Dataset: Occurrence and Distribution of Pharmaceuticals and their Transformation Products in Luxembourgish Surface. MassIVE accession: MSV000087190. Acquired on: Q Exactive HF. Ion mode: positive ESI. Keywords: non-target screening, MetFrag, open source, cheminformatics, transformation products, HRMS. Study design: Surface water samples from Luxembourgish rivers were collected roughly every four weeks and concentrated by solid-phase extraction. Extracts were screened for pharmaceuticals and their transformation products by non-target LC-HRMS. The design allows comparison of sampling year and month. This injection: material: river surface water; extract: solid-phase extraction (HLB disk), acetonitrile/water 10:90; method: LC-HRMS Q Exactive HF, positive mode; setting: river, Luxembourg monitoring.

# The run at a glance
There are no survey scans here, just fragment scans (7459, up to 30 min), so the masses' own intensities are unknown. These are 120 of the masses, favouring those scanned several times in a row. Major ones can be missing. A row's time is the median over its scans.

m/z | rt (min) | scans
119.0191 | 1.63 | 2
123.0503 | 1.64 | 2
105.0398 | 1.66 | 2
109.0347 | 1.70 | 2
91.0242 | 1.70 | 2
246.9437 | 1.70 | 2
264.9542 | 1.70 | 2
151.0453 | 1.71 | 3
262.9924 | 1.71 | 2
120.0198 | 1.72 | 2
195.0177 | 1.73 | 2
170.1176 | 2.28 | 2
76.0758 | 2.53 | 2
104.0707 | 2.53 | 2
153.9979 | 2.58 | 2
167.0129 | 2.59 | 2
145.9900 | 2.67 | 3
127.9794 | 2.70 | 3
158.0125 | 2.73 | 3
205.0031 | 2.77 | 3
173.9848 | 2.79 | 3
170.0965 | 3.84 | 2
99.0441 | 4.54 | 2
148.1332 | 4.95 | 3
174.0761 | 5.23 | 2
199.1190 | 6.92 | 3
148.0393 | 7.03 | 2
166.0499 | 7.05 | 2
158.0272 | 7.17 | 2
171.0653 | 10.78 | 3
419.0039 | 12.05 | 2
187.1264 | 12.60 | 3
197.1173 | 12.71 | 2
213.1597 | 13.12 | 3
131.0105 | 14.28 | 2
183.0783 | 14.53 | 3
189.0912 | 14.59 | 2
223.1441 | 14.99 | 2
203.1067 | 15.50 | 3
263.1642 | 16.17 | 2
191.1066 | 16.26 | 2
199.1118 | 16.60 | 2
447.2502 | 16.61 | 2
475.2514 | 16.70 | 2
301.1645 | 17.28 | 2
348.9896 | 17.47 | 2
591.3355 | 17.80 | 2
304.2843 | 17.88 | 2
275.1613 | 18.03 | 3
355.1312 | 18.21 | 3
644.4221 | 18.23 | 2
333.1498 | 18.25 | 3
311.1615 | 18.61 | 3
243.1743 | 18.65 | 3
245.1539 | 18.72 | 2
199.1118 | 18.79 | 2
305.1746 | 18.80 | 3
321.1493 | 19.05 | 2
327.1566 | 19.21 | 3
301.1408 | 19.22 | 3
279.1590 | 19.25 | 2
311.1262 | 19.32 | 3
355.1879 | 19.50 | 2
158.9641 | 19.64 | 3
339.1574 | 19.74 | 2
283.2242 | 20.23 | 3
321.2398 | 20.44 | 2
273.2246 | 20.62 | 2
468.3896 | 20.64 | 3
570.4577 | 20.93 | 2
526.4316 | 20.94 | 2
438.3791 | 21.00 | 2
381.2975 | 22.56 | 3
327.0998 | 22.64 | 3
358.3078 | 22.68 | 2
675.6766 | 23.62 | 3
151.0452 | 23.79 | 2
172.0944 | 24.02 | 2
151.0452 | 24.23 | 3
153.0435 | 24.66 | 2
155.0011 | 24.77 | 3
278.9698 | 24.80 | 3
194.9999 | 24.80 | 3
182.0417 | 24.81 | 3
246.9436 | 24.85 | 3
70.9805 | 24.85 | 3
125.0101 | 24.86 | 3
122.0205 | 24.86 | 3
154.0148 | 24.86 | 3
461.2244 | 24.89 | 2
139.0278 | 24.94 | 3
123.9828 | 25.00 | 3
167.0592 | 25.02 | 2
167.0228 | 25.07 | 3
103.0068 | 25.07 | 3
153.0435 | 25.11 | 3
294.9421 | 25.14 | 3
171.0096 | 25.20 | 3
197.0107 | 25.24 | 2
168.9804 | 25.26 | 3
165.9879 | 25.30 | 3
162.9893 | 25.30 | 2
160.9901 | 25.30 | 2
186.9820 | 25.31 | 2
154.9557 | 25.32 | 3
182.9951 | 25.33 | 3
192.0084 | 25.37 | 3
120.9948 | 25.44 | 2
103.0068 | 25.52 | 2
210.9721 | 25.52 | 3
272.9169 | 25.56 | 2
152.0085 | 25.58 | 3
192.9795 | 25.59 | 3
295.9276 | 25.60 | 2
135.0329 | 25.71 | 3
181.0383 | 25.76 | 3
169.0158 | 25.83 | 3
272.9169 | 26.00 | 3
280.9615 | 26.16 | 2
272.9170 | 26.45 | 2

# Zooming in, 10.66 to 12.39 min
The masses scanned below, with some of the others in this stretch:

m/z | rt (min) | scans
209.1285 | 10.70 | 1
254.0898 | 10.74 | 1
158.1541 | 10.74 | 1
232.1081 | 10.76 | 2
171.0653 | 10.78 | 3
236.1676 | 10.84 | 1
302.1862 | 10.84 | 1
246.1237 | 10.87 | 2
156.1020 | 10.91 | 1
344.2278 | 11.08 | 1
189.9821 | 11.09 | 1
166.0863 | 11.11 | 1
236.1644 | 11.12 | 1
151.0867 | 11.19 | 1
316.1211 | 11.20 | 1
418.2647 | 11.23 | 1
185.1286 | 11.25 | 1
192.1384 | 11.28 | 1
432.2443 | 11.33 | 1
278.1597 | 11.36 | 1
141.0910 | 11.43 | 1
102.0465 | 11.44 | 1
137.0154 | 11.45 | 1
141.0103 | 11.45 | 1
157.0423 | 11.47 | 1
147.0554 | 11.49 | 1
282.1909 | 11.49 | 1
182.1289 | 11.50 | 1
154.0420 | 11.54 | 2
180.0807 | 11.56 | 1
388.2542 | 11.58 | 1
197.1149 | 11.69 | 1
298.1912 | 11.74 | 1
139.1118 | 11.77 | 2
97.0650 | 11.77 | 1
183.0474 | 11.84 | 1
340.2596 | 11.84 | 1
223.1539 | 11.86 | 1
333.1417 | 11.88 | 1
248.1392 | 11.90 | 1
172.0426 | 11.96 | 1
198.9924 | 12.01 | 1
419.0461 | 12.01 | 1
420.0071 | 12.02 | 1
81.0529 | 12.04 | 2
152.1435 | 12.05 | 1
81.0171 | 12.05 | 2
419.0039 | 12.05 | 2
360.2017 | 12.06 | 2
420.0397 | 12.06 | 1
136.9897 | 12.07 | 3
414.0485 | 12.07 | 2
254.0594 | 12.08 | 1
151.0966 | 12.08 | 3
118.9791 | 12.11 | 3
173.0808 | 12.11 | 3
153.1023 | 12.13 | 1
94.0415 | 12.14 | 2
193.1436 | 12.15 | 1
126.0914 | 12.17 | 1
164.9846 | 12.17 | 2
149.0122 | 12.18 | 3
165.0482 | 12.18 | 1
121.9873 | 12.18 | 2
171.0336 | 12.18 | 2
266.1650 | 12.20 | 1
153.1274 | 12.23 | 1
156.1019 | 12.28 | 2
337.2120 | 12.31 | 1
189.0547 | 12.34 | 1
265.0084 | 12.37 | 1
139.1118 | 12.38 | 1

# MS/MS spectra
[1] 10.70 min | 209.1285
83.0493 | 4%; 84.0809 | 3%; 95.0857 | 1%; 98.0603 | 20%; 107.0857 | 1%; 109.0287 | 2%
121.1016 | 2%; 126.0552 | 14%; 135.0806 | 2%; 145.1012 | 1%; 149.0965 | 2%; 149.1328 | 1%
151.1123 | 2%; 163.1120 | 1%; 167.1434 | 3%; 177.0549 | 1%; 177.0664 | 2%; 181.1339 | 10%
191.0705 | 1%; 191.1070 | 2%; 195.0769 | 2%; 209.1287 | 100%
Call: The ion is C11H17N2O2+.
Peaks: 209.1287 C11H17N2O2+ (precursor); 181.1339 C10H17N2O+ (CO lost); 151.1123 C10H15O+ (CH2N2O lost); 149.0965 C10H13O+ (CH4N2O lost); 135.0806 C9H11O+ (C2H6N2O lost); 126.0552 C6H8NO2+ (C5H9N lost); 121.1016 C9H13+ (C2H4N2O2 lost); 109.0287 C6H5O2+ (C5H12N2 lost); 107.0857 C8H11+ (C3H6N2O2 lost); 98.0603 C5H8NO+ (C6H9NO lost); 95.0857 C7H11+ (C4H6N2O2 lost); 84.0809 C5H10N+ (C6H7NO2 lost); 83.0493 C5H7O+ (C6H10N2O lost)

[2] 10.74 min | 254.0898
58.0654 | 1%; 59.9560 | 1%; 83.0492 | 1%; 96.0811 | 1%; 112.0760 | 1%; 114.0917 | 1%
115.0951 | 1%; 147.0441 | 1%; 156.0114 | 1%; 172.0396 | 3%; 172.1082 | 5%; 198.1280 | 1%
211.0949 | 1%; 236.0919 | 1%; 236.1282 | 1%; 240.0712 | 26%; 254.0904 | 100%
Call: The ion is C12H13N3NaO2+. Another ion of the same compound would help confirm this.

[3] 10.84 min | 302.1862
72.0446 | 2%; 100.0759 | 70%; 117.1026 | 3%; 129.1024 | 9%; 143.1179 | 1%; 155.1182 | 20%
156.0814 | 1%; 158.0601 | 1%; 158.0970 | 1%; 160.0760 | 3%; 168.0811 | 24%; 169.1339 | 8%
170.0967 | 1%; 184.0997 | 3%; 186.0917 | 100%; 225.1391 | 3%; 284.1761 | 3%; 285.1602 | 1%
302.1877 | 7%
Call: C17H24N3O2+; most likely C17H23N3O2 as [M+H]+. No structure assigned.
Peaks: 302.1877 C17H24N3O2+ (precursor); 186.0917 C12H12NO+ (C5H12N2O lost); 169.1339 C9H17N2O+ (C8H7NO lost); 168.0811 C12H10N+ (C5H14N2O2 lost); 155.1182 C8H15N2O+ (C9H9NO lost); 129.1024 C6H13N2O+ (C11H11NO lost); 100.0759 C5H10NO+

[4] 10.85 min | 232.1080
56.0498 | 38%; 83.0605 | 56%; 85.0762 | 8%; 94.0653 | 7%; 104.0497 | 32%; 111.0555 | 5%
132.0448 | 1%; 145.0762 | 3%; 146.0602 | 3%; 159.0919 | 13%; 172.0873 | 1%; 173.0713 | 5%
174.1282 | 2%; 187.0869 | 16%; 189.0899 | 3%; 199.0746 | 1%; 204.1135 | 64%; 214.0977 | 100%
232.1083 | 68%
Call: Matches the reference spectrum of 4-Formylaminoantipyrine. Formula C12H13N3O2, ion [M+H]+, structure c1(-n2c(=O)c(NC=O)c(C)n2C)ccccc1.
Peaks: 232.1083 C12H14N3O2+ (precursor); 214.0977 C12H12N3O+ (H2O lost); 204.1135 C11H14N3O+ (CO lost); 187.0869 C11H11N2O+ (CH3NO lost); 173.0713 C10H9N2O+ (C2H5NO lost); 159.0919 C10H11N2+ (C2H3NO2 lost); 146.0602 C9H8NO+ (C3H6N2O lost); 145.0762 C9H9N2+ (C3H5NO2 lost); 111.0555 C5H7N2O+ (C7H7NO lost); 104.0497 C7H6N+ (C5H8N2O2 lost); 94.0653 C6H8N+ (C6H6N2O2 lost); 85.0762 C4H9N2+ (C8H5NO2 lost); 83.0605 C4H7N2+ (C8H7NO2 lost); 56.0498 C3H6N+ (C9H8N2O2 lost)

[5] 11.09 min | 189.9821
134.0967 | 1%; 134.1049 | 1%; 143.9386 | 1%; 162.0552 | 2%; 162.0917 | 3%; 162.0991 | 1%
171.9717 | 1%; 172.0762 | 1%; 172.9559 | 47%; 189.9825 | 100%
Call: The ion is C7H6Cl2NO+. Class: Benzene and substituted derivatives.
Peaks: 189.9825 C7H6Cl2NO+ (precursor); 172.9559 C7H3Cl2O+ (NH3 lost)

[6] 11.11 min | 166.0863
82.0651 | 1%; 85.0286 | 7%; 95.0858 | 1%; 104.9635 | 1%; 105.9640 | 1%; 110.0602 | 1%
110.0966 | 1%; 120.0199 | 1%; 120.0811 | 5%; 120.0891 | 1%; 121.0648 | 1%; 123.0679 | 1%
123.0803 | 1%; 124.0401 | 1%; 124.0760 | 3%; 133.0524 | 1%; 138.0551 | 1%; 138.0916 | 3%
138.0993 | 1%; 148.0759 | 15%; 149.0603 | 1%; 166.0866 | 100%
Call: The ion is C9H12NO2+.
Peaks: 166.0866 C9H12NO2+ (precursor); 148.0759 C9H10NO+ (H2O lost); 138.0916 C8H12NO+ (CO lost); 138.0551 C7H8NO2+ (C2H4 lost); 124.0760 C7H10NO+ (C2H2O lost); 123.0803 C8H11O+ (HNCO lost); 120.0811 C8H10N+ (CH2O2 lost); 110.0966 C7H12N+ (C2O2 lost); 110.0602 C6H8NO+ (C3H4O lost); 85.0286 C4H5O2+ (C5H7N lost)

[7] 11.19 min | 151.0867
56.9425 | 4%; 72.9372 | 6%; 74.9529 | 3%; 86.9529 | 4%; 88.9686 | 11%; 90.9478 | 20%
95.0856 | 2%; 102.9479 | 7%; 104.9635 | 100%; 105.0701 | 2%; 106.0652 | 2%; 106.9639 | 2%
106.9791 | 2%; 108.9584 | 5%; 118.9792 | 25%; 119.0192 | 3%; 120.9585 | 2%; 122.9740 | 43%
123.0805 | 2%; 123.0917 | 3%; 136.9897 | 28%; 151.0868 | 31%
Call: Best ion formula, uncertain: C8H11N2O+. Another ion of the same compound would help confirm this. Much of the strong signal is not assigned to this ion.

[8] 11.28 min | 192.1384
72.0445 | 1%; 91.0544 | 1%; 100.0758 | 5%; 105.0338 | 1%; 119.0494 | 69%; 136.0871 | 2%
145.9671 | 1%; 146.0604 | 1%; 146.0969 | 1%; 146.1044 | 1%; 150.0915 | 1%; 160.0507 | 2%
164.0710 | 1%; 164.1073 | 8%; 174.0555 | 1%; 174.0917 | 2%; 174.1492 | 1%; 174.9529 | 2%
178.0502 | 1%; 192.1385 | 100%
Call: [M+H]+ of C12H17NO; a weak lead is DEET, CCN(CC)C(=O)c1cccc(C)c1 or something close to it.
Peaks: 192.1385 C12H18NO+ (precursor); 164.1073 C10H14NO+ (C2H4 lost); 119.0494 C8H7O+ (C4H11N lost); 100.0758 C5H10NO+ (C7H8 lost)
Candidates for C12H17NO [M+H]+, with the chance of each: DEET, CCN(CC)C(=O)c1cccc(C)c1 0.39; not listed 0.61

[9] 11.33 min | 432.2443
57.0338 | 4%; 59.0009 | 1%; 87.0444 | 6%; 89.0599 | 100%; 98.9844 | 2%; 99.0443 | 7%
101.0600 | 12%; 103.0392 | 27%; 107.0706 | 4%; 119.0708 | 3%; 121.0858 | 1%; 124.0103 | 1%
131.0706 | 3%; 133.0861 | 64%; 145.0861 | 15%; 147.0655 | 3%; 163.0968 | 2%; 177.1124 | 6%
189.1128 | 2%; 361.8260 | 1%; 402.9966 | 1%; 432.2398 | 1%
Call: C17H38NO11+; most likely C17H34O11 as [M+NH4]+. No structure assigned.
Peaks: 432.2398 C17H38NO11+ (precursor); 177.1124 C8H17O4+; 145.0861 C7H13O3+; 133.0861 C6H13O3+; 103.0392 C4H7O3+; 101.0600 C5H9O2+; 99.0443 C5H7O2+; 89.0599 C4H9O2+; 87.0444 C4H7O2+; 57.0338 C3H5O+

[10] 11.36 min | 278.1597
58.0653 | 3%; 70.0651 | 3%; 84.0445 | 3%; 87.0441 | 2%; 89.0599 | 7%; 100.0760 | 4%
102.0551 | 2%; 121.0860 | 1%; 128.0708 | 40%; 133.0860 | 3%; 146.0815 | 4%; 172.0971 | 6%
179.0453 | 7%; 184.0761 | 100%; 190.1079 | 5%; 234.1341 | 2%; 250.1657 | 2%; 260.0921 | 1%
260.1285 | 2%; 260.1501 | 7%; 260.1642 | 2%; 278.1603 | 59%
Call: By mass alone: 128.0708 C6H10NO2+, 89.0599 C4H9O2+.

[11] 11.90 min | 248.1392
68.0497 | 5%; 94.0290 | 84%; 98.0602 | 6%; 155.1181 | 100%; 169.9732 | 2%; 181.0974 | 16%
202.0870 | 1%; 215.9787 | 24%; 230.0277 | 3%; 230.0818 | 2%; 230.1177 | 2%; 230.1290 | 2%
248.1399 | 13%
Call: C13H18N3O2+; most likely C13H17N3O2 as [M+H]+. No structure assigned.
Peaks: 248.1399 C13H18N3O2+ (precursor); 181.0974 C9H13N2O2+ (C4H5N lost); 155.1181 C8H15N2O+ (C5H3NO lost); 98.0602 C5H8NO+ (C8H10N2O lost); 94.0290 C5H4NO+ (C8H14N2O lost); 68.0497 C4H6N+ (C9H12N2O2 lost)

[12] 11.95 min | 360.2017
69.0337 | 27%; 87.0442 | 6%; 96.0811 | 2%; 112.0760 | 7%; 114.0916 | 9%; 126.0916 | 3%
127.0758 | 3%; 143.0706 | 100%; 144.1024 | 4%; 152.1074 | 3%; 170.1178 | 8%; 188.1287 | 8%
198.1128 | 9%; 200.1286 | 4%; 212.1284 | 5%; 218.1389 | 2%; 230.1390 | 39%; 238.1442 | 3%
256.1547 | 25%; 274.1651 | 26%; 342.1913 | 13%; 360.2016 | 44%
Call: C17H30NO7+; most likely C17H29NO7 as [M+H]+. No structure assigned.
Peaks: 360.2016 C17H30NO7+ (precursor); 342.1913 C17H28NO6+ (H2O lost); 274.1651 C13H24NO5+ (C4H6O2 lost); 256.1547 C13H22NO4+ (C4H8O3 lost); 230.1390 C11H20NO4+ (C6H10O3 lost); 212.1284 C11H18NO3+ (C6H12O4 lost); 200.1286 C10H18NO3+ (C7H12O4 lost); 198.1128 C10H16NO3+ (C7H14O4 lost); 188.1287 C9H18NO3+ (C8H12O4 lost); 170.1178 C9H16NO2+ (C8H14O5 lost); 144.1024 C7H14NO2+; 143.0706 C7H11O3+; 114.0916 C6H12NO+; 112.0760 C6H10NO+; 87.0442 C4H7O2+; 69.0337 C4H5O+
Candidates for C17H29NO7 [M+H]+, with the chance of each: C=C(C)C(=O)OCC(O)CN(CC(C)O)CC(O)COC(=O)C(=C)C (in silico) 0.14; not listed 0.86

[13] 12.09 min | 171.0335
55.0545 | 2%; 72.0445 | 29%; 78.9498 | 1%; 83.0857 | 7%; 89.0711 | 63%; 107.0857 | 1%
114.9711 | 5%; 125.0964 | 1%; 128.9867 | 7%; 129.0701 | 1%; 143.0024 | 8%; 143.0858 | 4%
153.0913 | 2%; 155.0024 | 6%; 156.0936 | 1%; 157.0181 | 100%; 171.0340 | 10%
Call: Likely calcium adduct ion: CaC7H10NNa+.

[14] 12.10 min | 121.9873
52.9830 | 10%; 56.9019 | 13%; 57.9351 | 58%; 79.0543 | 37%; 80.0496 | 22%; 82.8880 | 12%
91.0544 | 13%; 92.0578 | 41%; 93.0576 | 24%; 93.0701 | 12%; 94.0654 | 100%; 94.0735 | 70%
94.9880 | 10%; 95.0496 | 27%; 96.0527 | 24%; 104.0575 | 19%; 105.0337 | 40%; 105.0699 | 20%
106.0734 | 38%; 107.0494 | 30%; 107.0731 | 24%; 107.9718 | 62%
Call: Unassigned.

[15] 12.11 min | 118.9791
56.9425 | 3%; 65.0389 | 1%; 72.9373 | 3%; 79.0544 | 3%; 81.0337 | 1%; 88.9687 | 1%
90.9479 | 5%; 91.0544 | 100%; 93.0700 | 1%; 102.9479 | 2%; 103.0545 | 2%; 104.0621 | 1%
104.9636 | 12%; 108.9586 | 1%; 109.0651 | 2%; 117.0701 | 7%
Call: No annotation.

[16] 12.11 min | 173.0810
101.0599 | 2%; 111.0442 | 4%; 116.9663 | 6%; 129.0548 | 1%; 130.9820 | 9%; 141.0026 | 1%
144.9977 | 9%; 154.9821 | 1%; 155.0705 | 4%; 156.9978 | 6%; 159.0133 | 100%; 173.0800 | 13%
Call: Best ion formula, uncertain: C8H13O4+. This spectrum alone may not be enough to confirm it. Much of the strong signal is not assigned to this ion.

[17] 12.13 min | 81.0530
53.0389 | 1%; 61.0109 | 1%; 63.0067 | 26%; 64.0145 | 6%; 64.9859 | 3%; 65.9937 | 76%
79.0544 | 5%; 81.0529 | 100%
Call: Best ion formula, uncertain: C5H6N+. What was isolated is the M+1 isotope of that ion.

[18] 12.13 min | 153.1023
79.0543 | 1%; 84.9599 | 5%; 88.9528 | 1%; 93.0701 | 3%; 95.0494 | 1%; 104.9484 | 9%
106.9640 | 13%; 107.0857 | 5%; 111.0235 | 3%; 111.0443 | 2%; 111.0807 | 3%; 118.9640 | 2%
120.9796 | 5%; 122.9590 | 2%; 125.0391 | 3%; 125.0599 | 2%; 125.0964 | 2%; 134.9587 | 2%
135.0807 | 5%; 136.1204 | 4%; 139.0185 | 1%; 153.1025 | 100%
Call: C8H13N2O+; most likely C8H12N2O as [M+H]+. No structure assigned.

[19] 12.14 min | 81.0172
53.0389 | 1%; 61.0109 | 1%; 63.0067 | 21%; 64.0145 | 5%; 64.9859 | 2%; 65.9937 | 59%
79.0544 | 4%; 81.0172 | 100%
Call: Precursor loses H2O to 63.0067.

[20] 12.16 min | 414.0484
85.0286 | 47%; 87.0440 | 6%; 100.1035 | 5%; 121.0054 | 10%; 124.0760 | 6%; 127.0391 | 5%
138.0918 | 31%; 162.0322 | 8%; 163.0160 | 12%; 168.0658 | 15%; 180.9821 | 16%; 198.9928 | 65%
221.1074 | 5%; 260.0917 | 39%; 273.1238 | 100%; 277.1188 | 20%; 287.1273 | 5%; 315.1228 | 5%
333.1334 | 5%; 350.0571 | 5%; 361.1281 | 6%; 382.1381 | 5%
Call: The ion is C12H23Cl3NO8+. Class: Organooxygen compounds.
Peaks: 198.9928 C6H9Cl2O3+; 180.9821 C6H7Cl2O2+; 168.0658 C8H10NO3+; 163.0160 C6H8ClO3+; 162.0322 C6H9ClNO2+; 127.0391 C6H7O3+; 121.0054 C4H6ClO2+; 87.0440 C4H7O2+; 85.0286 C4H5O2+

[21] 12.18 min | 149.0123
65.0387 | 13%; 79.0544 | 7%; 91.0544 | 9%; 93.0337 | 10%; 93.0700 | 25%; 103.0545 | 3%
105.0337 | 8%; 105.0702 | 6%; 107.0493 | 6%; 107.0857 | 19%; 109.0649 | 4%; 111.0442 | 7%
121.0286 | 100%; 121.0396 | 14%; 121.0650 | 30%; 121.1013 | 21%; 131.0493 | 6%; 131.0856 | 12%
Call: Unknown.

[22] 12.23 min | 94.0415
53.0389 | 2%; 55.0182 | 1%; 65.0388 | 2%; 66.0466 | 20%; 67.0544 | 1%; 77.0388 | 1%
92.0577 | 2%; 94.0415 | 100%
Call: Precursor loses CO to 66.0466. By mass alone: 65.0388 C5H5+, 53.0389 C4H5+.

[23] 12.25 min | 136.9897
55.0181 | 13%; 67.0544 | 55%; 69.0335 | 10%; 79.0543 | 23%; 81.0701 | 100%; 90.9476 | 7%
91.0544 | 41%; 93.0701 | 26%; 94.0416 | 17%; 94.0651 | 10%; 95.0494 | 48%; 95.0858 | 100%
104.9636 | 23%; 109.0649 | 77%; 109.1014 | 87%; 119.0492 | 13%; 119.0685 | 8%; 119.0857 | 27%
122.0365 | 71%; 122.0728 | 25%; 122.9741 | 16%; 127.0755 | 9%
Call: Precursor loses CH4O to 104.9636. By mass alone: 55.0181 C3H3O+.

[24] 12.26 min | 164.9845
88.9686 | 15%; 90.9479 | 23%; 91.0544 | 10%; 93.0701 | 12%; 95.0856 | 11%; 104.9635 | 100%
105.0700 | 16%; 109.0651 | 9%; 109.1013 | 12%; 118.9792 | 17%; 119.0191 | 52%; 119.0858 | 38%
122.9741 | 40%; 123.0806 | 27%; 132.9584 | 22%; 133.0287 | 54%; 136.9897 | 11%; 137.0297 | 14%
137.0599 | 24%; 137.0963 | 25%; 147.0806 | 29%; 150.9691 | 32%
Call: Likely iron adduct ion: FeC3H9O4+. A better scan would help confirm this.

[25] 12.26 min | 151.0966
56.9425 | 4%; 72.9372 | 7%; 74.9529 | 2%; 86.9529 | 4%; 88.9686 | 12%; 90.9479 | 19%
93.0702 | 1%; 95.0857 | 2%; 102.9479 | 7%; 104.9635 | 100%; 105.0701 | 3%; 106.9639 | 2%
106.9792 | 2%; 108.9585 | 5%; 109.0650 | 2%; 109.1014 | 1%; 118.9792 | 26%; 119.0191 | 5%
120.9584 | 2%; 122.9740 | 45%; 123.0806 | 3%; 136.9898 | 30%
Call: C6H15O4+; most likely C6H14O4 as [M+H]+. No structure assigned. Much of the strong signal is not assigned to this ion.

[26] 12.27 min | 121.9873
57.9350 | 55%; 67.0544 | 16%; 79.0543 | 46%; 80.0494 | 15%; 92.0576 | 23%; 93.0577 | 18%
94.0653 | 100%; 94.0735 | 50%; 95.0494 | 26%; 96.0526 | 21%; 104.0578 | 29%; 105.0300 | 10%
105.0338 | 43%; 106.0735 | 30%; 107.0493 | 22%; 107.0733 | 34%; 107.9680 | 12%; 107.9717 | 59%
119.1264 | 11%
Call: No annotation.

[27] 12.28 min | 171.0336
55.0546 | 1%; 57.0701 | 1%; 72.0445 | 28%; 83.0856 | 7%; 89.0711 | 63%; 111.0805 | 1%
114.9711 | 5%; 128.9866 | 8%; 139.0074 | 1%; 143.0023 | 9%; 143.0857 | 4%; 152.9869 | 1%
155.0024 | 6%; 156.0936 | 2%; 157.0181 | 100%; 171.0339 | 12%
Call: Likely calcium adduct ion: CaC7H10NNa+.

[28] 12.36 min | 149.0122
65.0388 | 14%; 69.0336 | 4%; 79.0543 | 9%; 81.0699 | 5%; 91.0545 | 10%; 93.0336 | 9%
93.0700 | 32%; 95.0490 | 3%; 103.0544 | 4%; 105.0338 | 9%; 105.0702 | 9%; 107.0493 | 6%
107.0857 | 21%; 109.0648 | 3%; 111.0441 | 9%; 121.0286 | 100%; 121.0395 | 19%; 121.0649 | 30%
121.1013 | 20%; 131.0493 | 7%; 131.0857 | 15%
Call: No confident match or formula.

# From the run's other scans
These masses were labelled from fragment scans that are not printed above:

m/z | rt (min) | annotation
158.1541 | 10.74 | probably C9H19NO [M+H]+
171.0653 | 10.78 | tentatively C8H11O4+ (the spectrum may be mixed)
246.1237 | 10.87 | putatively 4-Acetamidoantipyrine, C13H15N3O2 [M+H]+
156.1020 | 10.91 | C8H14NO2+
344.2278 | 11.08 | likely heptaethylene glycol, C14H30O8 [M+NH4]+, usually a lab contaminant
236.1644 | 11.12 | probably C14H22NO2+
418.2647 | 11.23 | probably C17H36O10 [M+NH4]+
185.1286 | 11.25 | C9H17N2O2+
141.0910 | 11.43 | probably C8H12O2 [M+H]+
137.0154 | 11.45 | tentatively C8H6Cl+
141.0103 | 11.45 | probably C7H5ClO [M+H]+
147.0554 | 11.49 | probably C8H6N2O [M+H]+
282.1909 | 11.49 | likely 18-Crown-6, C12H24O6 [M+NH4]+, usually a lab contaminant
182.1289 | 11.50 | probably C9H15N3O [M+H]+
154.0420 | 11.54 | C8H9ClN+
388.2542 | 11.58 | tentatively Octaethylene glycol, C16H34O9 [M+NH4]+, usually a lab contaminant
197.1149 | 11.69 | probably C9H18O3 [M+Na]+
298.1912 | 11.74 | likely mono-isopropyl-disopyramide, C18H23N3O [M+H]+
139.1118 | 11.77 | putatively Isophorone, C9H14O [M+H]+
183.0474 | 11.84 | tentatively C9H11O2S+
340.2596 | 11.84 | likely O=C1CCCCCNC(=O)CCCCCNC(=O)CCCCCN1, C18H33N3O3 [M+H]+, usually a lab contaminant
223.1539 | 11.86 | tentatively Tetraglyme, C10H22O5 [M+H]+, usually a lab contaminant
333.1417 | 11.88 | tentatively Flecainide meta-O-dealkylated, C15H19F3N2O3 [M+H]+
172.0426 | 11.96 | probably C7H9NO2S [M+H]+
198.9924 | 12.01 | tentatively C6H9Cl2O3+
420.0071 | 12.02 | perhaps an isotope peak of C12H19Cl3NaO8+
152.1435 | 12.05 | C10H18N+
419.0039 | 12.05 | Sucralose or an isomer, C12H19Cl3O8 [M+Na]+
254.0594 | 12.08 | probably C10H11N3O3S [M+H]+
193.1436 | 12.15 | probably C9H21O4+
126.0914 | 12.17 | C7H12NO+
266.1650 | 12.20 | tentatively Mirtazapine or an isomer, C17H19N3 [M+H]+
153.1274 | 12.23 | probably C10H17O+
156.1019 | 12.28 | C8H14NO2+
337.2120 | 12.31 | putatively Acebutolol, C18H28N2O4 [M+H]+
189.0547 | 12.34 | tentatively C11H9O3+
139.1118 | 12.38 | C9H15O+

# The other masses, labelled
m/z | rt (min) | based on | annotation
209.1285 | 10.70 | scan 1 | C11H17N2O2+
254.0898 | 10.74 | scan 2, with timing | probably [M+Na]+ of the molecule that gives 232.1081 (putatively 4-Formylaminoantipyrine)
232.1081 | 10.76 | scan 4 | putatively 4-Formylaminoantipyrine, C12H13N3O2 [M+H]+
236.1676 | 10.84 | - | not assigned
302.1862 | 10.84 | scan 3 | probably C17H23N3O2 [M+H]+
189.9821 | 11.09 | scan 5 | C7H6Cl2NO+
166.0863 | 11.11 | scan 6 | C9H12NO2+
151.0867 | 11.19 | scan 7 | tentatively C8H11N2O+ (the spectrum may be mixed)
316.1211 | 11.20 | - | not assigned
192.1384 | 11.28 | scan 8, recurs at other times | tentatively DEET or an isomer, C12H17NO [M+H]+ (perhaps background, or a peak's tail)
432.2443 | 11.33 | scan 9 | probably C17H34O11 [M+NH4]+
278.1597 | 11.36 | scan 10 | not assigned
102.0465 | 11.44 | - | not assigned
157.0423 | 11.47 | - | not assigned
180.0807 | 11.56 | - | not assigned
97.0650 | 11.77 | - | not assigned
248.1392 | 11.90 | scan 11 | probably C13H17N3O2 [M+H]+
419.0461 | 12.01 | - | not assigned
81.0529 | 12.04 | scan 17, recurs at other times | perhaps an isotope peak of C5H6N+ (perhaps background, or a peak's tail)
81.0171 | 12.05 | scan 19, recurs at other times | not assigned (perhaps background, or a peak's tail)
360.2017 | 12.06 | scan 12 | probably C17H29NO7 [M+H]+
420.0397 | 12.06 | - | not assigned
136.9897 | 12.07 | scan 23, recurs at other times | not assigned (perhaps background, or a peak's tail)
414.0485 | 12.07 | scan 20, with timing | probably [M+NH4]+ of the molecule that gives 419.0039 (Sucralose or an isomer)
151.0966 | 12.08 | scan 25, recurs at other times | probably C6H14O4 [M+H]+ (the spectrum may be mixed) (perhaps background, or a peak's tail)
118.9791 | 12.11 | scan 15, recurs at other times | not assigned (perhaps background, or a peak's tail)
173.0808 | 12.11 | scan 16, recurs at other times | tentatively C8H13O4+ (the spectrum may be mixed) (perhaps background, or a peak's tail)
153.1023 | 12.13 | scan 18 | probably C8H12N2O [M+H]+
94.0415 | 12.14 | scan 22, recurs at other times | not assigned (perhaps background, or a peak's tail)
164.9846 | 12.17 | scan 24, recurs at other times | probably an iron adduct ion (perhaps background, or a peak's tail)
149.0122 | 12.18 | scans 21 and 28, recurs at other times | not assigned (perhaps background, or a peak's tail)
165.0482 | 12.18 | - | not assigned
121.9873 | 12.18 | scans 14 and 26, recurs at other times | not assigned (perhaps background, or a peak's tail)
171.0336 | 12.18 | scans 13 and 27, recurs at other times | probably a calcium adduct ion (perhaps background, or a peak's tail)
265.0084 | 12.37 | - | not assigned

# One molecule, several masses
- At 10.76 min, 2 masses probably come from one molecule, putatively 4-Formylaminoantipyrine (C12H13N3O2): 232.1081 [M+H]+ and 254.0898 [M+Na]+.
- At 12.05 min, 2 masses probably come from one molecule, Sucralose or an isomer (C12H19Cl3O8): 419.0039 [M+Na]+ and 414.0485 [M+NH4]+.